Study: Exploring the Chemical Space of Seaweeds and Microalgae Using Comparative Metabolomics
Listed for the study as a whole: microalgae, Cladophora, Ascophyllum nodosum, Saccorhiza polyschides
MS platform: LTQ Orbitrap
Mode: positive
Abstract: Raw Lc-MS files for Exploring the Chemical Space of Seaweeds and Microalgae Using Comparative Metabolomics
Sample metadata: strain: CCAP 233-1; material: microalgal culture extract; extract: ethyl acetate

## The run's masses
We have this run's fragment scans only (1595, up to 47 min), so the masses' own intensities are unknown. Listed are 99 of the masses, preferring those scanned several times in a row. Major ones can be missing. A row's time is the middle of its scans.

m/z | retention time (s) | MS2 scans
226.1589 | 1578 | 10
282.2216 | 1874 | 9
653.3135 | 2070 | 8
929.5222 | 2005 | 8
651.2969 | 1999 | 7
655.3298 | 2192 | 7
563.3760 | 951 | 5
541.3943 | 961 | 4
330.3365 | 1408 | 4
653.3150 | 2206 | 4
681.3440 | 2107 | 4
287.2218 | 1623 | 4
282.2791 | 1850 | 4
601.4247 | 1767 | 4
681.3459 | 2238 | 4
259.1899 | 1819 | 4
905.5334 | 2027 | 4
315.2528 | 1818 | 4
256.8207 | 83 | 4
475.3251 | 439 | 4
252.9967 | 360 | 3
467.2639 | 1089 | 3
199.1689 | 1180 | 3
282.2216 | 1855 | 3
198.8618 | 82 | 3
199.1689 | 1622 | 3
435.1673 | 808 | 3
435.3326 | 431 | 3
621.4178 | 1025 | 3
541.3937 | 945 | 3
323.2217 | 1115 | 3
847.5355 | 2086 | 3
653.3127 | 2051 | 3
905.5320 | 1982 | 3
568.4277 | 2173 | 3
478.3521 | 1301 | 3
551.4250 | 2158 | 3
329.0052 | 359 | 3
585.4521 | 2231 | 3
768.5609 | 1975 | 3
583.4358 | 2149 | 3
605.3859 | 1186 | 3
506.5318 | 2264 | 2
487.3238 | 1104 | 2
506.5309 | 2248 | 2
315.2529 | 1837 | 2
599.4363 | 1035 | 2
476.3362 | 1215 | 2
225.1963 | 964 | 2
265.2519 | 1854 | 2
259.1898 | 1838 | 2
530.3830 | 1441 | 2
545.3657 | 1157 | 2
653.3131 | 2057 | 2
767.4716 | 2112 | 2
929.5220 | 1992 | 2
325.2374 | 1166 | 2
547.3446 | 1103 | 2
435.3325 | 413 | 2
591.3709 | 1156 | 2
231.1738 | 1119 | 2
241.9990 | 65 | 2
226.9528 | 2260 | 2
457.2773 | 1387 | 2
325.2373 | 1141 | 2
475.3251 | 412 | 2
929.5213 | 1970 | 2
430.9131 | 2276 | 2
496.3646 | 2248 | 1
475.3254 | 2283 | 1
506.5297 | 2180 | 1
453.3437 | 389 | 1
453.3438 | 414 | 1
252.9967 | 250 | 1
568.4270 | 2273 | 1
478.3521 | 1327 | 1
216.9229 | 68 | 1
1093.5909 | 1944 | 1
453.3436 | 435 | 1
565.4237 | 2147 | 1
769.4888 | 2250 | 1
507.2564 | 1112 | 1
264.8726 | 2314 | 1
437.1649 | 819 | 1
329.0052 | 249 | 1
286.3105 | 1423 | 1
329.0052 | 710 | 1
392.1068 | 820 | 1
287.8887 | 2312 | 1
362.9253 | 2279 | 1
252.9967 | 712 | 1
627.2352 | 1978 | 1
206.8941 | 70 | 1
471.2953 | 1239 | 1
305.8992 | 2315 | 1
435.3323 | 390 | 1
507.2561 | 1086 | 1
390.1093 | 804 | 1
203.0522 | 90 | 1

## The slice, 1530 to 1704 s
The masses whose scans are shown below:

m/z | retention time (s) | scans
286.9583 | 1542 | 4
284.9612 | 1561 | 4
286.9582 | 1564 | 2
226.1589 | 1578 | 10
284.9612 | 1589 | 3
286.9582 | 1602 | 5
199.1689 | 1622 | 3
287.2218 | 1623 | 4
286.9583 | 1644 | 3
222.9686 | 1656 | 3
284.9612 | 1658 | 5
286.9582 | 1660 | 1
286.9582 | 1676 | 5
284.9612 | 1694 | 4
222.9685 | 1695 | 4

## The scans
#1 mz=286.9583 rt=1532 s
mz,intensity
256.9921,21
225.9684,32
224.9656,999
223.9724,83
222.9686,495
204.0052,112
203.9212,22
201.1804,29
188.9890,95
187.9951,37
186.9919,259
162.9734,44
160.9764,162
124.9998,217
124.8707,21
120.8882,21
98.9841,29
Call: Reads as inorganic or metal-containing ion. Confidence 0.80.

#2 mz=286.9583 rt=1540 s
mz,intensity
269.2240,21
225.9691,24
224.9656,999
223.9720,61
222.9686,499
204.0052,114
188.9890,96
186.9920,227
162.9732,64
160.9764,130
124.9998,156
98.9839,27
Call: Tentative composition C6H13Cl3O4P+. The selected precursor is its M+2 isotope peak.

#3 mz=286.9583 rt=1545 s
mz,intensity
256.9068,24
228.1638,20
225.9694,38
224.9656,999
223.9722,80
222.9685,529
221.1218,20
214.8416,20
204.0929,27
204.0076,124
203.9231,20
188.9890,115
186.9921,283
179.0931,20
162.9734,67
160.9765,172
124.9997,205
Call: Ion formula C6H13Cl3O4P+; adduct and structure open. The selected precursor is its M+2 isotope peak.

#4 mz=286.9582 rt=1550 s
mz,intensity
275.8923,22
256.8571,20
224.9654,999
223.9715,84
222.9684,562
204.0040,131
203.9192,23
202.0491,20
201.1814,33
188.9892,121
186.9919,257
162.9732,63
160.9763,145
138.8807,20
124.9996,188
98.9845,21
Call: Reads as inorganic or metal-containing ion. Confidence 0.80.

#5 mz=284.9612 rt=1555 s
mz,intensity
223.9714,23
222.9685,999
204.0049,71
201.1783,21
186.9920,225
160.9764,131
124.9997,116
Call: [M+H]+ of C6H12Cl3O4P; a weak lead is Tris(2-chloroethyl) phosphate, O=P(OCCCl)(OCCCl)OCCCl or something close to it. Confidence 0.55.
Chance of each structure for C6H12Cl3O4P [M+H]+: Tris(2-chloroethyl) phosphate, O=P(OCCCl)(OCCCl)OCCCl (43%); none of these (57%)

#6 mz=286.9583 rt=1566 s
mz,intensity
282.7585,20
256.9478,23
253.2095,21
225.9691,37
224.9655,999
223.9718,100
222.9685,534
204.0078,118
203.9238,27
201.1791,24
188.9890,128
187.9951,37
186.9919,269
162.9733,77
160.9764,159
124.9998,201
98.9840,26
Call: Ion formula C6H13Cl3O4P+; adduct and structure open. The selected precursor is its M+2 isotope peak.

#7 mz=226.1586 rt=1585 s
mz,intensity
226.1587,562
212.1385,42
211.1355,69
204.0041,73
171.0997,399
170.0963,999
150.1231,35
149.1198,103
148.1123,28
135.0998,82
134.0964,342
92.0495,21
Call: Tentative composition C16H20N+. This scan alone may not settle the call. Confidence 0.70.
Assigned peaks: 226.1587 C16H20N+ precursor; 170.0963 C12H12N+; 149.1198 C10H15N+•; 134.0964 C9H12N+

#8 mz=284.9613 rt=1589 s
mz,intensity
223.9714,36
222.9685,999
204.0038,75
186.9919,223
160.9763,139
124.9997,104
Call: [M+H]+ of C6H12Cl3O4P; a weak lead is Tris(2-chloroethyl) phosphate, O=P(OCCCl)(OCCCl)OCCCl or something close to it. Confidence 0.55.
Chance of each structure for C6H12Cl3O4P [M+H]+: Tris(2-chloroethyl) phosphate, O=P(OCCCl)(OCCCl)OCCCl (43%); none of these (57%)

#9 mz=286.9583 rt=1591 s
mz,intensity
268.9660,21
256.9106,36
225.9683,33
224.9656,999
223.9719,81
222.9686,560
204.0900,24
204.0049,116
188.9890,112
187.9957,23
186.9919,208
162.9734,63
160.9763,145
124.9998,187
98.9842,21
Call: Tentative composition C6H13Cl3O4P+. The selected precursor is its M+2 isotope peak.

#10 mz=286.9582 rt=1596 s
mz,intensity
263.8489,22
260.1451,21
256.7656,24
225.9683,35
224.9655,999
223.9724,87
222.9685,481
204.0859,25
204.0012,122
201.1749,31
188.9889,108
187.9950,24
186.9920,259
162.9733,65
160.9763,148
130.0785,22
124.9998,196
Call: Ion formula C6H13Cl3O4P+; adduct and structure open. The selected precursor is its M+2 isotope peak.

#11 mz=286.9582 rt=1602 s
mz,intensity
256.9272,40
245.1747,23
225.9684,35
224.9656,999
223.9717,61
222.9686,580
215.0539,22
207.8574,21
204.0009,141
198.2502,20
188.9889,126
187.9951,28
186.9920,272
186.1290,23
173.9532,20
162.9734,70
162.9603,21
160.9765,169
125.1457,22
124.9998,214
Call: Ion formula C6H13Cl3O4P+; adduct and structure open. The selected precursor is its M+2 isotope peak.

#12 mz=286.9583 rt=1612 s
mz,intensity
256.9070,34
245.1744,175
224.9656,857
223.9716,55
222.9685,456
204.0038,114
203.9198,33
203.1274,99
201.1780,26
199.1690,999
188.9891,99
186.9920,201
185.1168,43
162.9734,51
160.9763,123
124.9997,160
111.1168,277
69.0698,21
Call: Tentative composition C6H13Cl3O4P+. The selected precursor is its M+2 isotope peak.

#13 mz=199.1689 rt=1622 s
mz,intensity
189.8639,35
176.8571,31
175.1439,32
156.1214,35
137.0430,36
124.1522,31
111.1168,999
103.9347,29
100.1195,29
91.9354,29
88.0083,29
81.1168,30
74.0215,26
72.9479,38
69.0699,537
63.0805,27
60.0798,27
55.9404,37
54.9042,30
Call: Ion formula C12H23O2+; adduct and structure open. This scan alone may not settle the call. Confidence 0.94.
Assigned peaks: 111.1168 C8H15+; 69.0699 C5H9+

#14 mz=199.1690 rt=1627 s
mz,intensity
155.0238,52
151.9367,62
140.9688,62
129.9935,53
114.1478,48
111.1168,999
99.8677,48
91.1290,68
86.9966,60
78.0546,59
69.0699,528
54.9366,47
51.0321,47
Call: Ion formula C12H23O2+; adduct and structure open. This scan alone may not settle the call. Confidence 0.94.
Assigned peaks: 111.1168 C8H15+; 69.0699 C5H9+

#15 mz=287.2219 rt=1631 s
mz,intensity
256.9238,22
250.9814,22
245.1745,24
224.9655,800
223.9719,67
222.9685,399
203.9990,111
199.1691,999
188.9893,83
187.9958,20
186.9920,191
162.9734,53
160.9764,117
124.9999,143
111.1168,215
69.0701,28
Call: Ion C16H31O4+, likely [M+H]+ of C16H30O4; structure open. Some main peaks are unassigned, so the spectrum may be mixed.

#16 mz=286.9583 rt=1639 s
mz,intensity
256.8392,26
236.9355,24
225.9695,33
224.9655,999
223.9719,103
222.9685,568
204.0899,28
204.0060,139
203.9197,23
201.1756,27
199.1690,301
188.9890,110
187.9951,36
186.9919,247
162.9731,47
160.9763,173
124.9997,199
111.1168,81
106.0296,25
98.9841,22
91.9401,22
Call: Tentative composition C6H13Cl3O4P+. The selected precursor is its M+2 isotope peak.

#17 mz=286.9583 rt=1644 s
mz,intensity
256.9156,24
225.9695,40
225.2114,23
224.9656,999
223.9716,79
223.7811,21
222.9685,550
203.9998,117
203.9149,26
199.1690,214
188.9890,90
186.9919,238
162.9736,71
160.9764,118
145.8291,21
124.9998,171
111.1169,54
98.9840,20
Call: Tentative composition C6H13Cl3O4P+. The selected precursor is its M+2 isotope peak.

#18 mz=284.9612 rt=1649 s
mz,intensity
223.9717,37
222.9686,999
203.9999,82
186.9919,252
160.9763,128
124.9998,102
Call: [M+H]+ of C6H12Cl3O4P; a weak lead is Tris(2-chloroethyl) phosphate, O=P(OCCCl)(OCCCl)OCCCl or something close to it. Confidence 0.55.
Chance of each structure for C6H12Cl3O4P [M+H]+: Tris(2-chloroethyl) phosphate, O=P(OCCCl)(OCCCl)OCCCl (42%); none of these (58%)

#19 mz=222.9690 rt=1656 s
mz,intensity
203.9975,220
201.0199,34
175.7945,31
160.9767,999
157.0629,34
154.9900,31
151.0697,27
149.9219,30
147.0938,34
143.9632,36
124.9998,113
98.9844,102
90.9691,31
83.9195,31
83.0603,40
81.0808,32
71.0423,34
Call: Ion formula C4H10Cl2O4P+; adduct and structure open. Possibly formed in the source.

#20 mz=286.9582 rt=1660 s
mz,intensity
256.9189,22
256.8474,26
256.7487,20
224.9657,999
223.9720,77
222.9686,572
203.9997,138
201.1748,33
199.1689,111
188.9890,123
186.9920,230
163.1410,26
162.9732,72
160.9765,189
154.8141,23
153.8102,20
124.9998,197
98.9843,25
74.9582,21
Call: Ion formula C6H13Cl3O4P+; adduct and structure open. The selected precursor is its M+2 isotope peak.

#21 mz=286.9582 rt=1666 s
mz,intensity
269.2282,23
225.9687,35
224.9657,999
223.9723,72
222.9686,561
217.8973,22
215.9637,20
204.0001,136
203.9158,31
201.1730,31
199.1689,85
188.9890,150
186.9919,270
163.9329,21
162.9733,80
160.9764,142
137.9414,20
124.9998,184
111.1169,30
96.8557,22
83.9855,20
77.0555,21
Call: Ion formula C6H13Cl3O4P+; adduct and structure open. The selected precursor is its M+2 isotope peak.

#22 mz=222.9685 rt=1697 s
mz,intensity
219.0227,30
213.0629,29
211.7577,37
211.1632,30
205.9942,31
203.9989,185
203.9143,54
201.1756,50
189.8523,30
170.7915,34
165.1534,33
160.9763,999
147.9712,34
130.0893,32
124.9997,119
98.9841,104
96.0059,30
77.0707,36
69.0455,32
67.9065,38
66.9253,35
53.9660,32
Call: Ion formula C4H10Cl2O4P+; adduct and structure open. Possibly formed in the source. Confidence 0.95.

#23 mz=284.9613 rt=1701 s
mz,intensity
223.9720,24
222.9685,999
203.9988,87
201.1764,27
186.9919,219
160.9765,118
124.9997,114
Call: C6H12Cl3O4P, seen as [M+H]+. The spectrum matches Tris(2-chloroethyl) phosphate, O=P(OCCCl)(OCCCl)OCCCl (MSI level 2). Stereochemistry is not determined.

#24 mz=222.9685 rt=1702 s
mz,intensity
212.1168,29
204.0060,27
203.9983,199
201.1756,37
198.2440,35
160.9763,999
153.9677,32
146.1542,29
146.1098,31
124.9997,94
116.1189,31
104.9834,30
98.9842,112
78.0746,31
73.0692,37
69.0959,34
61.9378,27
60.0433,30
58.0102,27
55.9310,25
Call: Ion formula C4H10Cl2O4P+; adduct and structure open. Possibly formed in the source. Confidence 0.95.

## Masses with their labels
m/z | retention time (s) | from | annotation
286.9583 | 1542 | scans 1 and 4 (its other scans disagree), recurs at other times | probably an inorganic or metal-containing ion (perhaps background, or a peak's tail)
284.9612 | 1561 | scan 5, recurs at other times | tentatively Tris(2-chloroethyl) phosphate or an isomer, C6H12Cl3O4P [M+H]+, usually a lab contaminant (perhaps background, or a peak's tail)
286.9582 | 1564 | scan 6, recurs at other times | perhaps an isotope peak of C6H13Cl3O4P+ (perhaps background, or a peak's tail)
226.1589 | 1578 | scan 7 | tentatively C16H20N+
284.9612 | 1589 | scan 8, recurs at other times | tentatively Tris(2-chloroethyl) phosphate or an isomer, C6H12Cl3O4P [M+H]+, usually a lab contaminant (perhaps background, or a peak's tail)
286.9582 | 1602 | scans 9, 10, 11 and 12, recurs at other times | perhaps an isotope peak of C6H13Cl3O4P+ (perhaps background, or a peak's tail)
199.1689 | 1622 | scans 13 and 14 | probably C12H23O2+
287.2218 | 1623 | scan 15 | probably C16H30O4 [M+H]+ (the spectrum may be mixed)
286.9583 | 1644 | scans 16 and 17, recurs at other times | perhaps an isotope peak of C6H13Cl3O4P+ (perhaps background, or a peak's tail)
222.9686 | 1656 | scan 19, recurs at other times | probably C4H10Cl2O4P+ (perhaps background, or a peak's tail)
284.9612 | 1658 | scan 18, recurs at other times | tentatively Tris(2-chloroethyl) phosphate or an isomer, C6H12Cl3O4P [M+H]+, usually a lab contaminant (perhaps background, or a peak's tail)
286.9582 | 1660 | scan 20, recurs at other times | perhaps an isotope peak of C6H13Cl3O4P+ (perhaps background, or a peak's tail)
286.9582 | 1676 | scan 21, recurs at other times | perhaps an isotope peak of C6H13Cl3O4P+ (perhaps background, or a peak's tail)
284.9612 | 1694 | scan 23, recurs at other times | putatively Tris(2-chloroethyl) phosphate, C6H12Cl3O4P [M+H]+, usually a lab contaminant (perhaps background, or a peak's tail)
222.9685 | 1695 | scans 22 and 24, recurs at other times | probably C4H10Cl2O4P+ (perhaps background, or a peak's tail)